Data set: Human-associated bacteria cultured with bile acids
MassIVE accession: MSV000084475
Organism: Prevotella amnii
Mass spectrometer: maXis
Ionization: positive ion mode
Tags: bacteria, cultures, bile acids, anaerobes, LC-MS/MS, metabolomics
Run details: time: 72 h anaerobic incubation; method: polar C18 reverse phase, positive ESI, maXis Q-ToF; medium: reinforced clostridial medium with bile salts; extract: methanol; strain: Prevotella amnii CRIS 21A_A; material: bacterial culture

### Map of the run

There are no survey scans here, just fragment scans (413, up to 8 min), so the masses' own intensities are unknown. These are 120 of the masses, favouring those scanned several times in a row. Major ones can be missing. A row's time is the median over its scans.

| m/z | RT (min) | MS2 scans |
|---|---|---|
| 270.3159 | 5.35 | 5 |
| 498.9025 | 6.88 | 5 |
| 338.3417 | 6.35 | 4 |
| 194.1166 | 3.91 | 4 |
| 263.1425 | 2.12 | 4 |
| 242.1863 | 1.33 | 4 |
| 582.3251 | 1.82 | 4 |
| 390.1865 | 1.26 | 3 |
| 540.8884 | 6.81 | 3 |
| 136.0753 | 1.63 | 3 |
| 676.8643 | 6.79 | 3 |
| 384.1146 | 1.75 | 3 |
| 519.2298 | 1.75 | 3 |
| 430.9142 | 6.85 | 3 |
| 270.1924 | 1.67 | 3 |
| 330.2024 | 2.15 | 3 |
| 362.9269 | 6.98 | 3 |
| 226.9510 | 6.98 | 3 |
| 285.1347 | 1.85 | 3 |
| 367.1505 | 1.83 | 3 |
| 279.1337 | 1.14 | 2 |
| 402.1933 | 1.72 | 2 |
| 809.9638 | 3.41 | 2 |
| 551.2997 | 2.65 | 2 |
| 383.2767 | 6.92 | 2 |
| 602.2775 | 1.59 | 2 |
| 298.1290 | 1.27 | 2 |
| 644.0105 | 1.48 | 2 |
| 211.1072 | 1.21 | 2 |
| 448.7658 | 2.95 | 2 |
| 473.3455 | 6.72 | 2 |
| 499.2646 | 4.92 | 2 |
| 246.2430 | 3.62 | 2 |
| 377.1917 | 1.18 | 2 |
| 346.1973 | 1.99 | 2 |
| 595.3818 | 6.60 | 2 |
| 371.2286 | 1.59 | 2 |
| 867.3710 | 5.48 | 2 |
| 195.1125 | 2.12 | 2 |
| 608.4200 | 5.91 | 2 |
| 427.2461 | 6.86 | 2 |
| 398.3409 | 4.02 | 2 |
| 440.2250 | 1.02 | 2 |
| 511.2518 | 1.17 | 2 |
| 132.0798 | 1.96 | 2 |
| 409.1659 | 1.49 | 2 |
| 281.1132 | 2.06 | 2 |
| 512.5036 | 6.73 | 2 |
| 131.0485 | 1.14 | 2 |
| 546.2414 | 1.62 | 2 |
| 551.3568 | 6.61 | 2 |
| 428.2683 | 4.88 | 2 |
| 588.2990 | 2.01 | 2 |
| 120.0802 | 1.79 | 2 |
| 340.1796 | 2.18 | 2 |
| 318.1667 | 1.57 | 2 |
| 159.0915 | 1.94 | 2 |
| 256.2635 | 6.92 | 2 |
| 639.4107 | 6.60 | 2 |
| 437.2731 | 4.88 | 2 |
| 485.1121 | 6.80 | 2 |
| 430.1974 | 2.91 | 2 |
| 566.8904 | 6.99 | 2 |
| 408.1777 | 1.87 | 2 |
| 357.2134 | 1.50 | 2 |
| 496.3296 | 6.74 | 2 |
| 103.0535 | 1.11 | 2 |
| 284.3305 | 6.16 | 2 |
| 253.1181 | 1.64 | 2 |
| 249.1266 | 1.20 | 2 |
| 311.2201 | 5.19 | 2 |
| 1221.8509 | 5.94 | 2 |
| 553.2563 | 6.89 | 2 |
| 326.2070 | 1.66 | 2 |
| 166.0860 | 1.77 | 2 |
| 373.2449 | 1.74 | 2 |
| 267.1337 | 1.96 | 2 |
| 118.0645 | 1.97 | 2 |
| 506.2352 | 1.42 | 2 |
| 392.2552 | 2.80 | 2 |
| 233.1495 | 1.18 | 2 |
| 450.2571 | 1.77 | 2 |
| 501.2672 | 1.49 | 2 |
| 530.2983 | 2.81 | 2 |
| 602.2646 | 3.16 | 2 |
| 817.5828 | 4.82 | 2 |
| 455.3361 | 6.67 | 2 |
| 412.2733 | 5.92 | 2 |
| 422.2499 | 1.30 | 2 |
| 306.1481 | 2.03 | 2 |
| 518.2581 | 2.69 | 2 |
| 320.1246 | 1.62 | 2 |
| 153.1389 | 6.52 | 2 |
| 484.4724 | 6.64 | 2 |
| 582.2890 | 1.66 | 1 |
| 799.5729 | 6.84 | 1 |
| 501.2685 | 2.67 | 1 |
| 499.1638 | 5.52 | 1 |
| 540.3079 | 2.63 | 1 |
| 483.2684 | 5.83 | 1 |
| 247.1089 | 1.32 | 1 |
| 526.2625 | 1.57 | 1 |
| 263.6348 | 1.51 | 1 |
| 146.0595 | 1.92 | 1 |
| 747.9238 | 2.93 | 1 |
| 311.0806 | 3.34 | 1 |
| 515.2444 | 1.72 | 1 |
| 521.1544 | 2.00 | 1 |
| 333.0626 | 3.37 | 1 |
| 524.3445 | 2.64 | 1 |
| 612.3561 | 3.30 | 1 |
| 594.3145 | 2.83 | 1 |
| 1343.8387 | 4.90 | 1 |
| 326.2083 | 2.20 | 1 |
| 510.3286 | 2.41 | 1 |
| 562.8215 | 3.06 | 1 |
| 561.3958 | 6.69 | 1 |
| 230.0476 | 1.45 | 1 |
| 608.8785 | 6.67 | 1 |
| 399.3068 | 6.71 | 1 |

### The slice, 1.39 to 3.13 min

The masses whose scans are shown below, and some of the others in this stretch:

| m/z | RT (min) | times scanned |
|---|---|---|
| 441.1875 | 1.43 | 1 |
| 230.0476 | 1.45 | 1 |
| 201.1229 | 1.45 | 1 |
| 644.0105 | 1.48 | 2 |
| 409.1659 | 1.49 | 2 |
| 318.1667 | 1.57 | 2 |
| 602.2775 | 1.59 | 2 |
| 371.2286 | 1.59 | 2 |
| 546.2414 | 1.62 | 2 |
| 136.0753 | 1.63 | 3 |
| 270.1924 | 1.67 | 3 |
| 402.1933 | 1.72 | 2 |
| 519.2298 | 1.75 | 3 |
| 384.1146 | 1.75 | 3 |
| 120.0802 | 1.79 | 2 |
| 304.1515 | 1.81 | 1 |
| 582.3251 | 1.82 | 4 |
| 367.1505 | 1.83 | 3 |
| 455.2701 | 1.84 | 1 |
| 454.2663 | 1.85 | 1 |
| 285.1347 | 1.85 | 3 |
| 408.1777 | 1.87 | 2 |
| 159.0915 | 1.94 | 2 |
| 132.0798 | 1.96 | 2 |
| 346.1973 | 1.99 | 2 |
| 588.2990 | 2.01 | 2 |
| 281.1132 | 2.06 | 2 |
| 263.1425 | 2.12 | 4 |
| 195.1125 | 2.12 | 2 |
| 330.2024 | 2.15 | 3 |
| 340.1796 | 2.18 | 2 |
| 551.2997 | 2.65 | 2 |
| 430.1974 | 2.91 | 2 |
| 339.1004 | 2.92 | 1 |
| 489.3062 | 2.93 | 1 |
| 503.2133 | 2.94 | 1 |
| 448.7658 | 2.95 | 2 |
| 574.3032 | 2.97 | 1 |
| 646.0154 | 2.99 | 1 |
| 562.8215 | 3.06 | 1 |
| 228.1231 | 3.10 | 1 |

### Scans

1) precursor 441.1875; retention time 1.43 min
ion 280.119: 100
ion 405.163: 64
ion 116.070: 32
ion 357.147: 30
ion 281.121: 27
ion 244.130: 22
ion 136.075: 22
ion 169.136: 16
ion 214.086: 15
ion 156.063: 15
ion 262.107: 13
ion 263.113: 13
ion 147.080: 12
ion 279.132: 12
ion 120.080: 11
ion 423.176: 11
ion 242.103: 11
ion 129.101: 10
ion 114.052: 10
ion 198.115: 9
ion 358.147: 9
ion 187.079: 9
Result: Ion C20H29N2O9+, likely [M+H]+ of C20H28N2O9; structure open. Class: Carboxylic acids and derivatives. A better scan would help confirm this.
Peaks:
116.070 C5H10NO2+
120.080 C8H10N+
136.075 C8H10NO+
147.080 C10H11O+
214.086 C13H12NO2+
242.103 C11H16NO5+
262.107 C14H16NO4+
263.113 C11H19O7+
279.132 C14H19N2O4+
280.119 C14H18NO5+
423.176 C20H27N2O8+ (loss of H2O)
Possible structures for C20H28N2O9 [M+H]+ (probability):
O=C(CNC(Cc1ccc(O)cc1)C(=O)N1CCCC1C(=O)O)C(O)C(O)C(O)CO (in silico), p=0.06
O=C(O)C1CCCN1C(=O)C(Cc1ccc(O)cc1)NCC1(O)OC(CO)C(O)C1O (in silico), p=0.05
other, p=0.89

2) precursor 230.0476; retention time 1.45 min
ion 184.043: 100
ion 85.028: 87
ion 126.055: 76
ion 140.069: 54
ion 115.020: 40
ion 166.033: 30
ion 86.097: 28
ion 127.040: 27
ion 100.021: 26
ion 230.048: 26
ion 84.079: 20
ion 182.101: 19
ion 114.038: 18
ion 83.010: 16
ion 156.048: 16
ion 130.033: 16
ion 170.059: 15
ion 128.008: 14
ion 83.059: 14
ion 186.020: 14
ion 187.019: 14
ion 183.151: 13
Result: Best ion formula, uncertain: C9H12NO4S+.
Peaks:
85.028 C4H5O2+
100.021 C4H6NS+
114.038 C5H8NS+
126.055 C6H8NO2+
127.040 C6H7O3+
130.033 C5H8NOS+
156.048 C7H10NOS+ (loss of C2H2O3)
184.043 C8H10NO2S+ (loss of CH2O2)
230.048 C9H12NO4S+ precursor

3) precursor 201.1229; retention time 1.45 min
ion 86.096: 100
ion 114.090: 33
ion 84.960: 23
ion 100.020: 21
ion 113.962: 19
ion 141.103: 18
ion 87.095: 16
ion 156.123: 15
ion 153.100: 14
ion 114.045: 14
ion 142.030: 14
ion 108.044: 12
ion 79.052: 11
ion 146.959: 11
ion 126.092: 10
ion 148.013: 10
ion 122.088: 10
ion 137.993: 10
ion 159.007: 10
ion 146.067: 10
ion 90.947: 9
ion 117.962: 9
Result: Best ion formula, uncertain: C9H17N2O3+.

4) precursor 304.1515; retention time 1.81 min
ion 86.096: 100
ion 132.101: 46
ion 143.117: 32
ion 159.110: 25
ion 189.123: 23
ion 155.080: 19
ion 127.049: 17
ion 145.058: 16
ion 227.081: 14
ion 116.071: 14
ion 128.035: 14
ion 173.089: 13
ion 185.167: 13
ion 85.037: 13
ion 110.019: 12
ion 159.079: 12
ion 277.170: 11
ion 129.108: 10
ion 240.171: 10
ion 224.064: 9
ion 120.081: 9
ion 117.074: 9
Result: Ion formula C12H22N3O6+; adduct and structure open. A better scan would help confirm this.

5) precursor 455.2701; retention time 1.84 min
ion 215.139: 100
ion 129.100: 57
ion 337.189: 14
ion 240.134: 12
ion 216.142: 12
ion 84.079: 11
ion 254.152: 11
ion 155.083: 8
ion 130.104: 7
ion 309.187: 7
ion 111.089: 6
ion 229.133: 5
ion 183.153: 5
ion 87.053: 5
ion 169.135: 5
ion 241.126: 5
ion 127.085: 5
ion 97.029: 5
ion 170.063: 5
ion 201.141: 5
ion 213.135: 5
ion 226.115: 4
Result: Best ion formula, uncertain: C21H36N5O6+. The selected precursor is its M+1 isotope peak.

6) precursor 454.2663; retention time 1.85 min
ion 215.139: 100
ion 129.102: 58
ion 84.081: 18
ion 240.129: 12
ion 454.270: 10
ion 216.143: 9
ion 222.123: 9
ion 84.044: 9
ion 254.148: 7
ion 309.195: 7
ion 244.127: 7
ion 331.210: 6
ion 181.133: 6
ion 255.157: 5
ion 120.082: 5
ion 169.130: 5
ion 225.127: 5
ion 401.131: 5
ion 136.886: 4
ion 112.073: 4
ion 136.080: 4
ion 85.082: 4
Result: Ion C21H36N5O6+, likely [M+H]+ of C21H35N5O6; structure open. Class: Polypeptides. A better scan would help confirm this.
Peaks:
84.044 C4H6NO+
84.081 C5H10N+
129.102 C6H13N2O+
181.133 C10H17N2O+
215.139 C10H19N2O3+
222.123 C11H16N3O2+
225.127 C16H17O+
240.129 C6H18N5O5+
454.270 C21H36N5O6+ precursor
Possible structures for C21H35N5O6 [M+H]+ (probability):
CC(C)C(NC(=O)C1CCCN1C(=O)C(CCCCN)NC(=O)C1CCC(=O)N1)C(=O)O (in silico), p=0.20
other, p=0.80

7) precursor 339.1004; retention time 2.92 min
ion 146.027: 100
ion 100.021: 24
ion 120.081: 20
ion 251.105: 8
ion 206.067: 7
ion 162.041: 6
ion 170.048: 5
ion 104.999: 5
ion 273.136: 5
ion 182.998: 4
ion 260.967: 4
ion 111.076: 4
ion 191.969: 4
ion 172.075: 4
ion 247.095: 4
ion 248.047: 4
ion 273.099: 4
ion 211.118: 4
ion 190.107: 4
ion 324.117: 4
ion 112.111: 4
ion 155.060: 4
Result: Ion C15H19N2O5S+, likely [M+H]+ of C15H18N2O5S; structure open. A better scan would help confirm this.
Peaks:
100.021 C4H6NS+
120.081 C8H10N+
146.027 C5H8NO2S+
170.048 C4H12NO4S+
172.075 C11H10NO+
247.095 C14H15O4+ (loss of CH4N2OS)

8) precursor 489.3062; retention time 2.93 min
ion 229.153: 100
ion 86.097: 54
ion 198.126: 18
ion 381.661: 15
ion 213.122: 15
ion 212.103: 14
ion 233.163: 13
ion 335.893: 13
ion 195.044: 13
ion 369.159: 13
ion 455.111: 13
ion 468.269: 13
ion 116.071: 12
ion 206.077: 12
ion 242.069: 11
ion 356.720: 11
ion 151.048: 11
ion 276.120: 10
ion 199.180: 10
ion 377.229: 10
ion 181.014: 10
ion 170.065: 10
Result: Ion formula C26H41N4O5+; adduct and structure open. A better scan would help confirm this.

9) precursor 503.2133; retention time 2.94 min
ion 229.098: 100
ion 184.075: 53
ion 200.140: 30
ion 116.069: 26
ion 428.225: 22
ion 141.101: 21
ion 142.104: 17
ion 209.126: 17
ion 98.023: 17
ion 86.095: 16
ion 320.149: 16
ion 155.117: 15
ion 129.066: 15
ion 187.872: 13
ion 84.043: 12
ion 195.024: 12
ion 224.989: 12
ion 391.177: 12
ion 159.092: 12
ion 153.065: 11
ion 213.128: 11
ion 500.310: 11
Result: By mass alone: 129.066 C5H9N2O2+, 98.023 C4H4NO2+. No formula scored well. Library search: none.

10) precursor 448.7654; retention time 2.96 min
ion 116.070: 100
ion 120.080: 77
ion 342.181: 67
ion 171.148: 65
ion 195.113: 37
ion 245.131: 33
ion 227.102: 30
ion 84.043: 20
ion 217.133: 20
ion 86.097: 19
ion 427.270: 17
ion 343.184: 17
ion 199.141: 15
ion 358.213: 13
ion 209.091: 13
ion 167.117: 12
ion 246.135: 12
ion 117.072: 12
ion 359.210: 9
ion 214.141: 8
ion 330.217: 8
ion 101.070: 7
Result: By mass alone: 120.080 C8H10N+, 116.070 C5H10NO2+, 101.070 C4H9N2O+, 86.097 C5H12N+. No formula scored well. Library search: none.

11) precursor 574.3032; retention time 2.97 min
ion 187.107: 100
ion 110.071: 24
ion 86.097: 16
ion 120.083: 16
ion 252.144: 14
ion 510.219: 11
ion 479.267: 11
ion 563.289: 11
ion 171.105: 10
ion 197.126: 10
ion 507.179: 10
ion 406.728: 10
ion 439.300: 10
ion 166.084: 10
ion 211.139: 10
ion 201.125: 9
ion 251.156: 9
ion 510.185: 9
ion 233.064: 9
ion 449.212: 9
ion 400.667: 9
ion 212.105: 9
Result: By mass alone: 110.071 C5H8N3+, 86.097 C5H12N+. No formula scored well. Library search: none.

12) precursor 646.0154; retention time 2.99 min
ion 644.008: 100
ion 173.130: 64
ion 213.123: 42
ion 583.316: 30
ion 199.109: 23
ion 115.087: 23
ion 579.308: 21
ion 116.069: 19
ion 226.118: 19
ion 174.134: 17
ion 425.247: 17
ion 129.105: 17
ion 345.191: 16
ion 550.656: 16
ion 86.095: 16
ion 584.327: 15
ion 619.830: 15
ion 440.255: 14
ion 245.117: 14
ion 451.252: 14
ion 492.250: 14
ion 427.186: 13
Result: By mass alone: 115.087 C5H11N2O+, 86.095 C5H12N+. No formula scored well. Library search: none.

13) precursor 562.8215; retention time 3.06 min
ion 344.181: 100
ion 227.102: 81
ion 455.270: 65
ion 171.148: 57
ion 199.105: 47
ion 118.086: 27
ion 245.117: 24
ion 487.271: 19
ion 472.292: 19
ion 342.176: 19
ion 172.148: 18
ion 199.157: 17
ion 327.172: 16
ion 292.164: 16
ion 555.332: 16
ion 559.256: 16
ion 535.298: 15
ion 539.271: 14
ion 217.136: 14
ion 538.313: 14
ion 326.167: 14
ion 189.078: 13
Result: By mass alone: 118.086 C5H12NO2+. No formula scored well. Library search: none.

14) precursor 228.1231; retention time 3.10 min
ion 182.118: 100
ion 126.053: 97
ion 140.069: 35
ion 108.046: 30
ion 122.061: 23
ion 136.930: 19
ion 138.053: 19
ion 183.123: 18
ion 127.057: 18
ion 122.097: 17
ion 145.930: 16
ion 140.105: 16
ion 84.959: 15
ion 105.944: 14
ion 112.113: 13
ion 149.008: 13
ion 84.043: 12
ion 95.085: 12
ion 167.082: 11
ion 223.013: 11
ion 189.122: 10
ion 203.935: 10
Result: Ion formula C11H18NO4+; adduct and structure open. A better scan would help confirm this. Some main peaks are unassigned, so the spectrum may be mixed.

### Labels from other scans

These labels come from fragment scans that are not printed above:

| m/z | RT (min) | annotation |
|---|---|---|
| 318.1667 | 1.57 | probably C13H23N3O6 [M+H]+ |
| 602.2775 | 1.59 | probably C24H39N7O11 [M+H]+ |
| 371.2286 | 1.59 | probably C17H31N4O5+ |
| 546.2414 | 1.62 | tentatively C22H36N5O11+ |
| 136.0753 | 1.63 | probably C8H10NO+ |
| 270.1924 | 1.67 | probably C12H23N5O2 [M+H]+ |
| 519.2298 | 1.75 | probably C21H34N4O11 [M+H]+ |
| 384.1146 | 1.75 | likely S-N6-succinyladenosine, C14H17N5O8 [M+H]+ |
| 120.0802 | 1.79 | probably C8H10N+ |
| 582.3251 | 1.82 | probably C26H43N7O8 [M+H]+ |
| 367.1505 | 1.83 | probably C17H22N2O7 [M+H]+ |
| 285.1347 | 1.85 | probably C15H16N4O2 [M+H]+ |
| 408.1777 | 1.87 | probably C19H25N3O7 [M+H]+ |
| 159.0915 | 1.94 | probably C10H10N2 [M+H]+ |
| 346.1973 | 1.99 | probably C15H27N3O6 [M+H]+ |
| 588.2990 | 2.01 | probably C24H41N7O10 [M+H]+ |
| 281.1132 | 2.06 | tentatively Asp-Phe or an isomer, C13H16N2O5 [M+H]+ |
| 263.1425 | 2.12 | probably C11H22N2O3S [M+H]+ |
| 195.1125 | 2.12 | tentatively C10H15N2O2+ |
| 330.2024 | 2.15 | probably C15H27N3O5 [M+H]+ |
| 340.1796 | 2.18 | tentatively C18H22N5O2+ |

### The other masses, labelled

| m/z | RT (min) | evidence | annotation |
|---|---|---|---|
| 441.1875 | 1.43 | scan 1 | probably C20H28N2O9 [M+H]+ |
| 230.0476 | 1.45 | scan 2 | tentatively C9H12NO4S+ |
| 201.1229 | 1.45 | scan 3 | tentatively C9H17N2O3+ |
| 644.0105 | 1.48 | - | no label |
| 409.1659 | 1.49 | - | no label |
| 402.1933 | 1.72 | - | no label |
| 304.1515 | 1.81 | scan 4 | probably C12H22N3O6+ |
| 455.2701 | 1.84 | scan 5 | perhaps an isotope peak of C21H36N5O6+ |
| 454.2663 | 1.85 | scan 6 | probably C21H35N5O6 [M+H]+ |
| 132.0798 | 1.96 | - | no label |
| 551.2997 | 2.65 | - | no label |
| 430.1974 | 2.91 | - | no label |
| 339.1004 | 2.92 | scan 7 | probably C15H18N2O5S [M+H]+ |
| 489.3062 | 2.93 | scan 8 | probably C26H41N4O5+ |
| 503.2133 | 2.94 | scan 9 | no label |
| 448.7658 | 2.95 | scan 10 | no label |
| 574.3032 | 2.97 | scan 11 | no label |
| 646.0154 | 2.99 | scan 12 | no label |
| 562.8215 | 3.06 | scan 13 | no label |
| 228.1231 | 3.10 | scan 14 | probably C11H18NO4+ (the spectrum may be mixed) |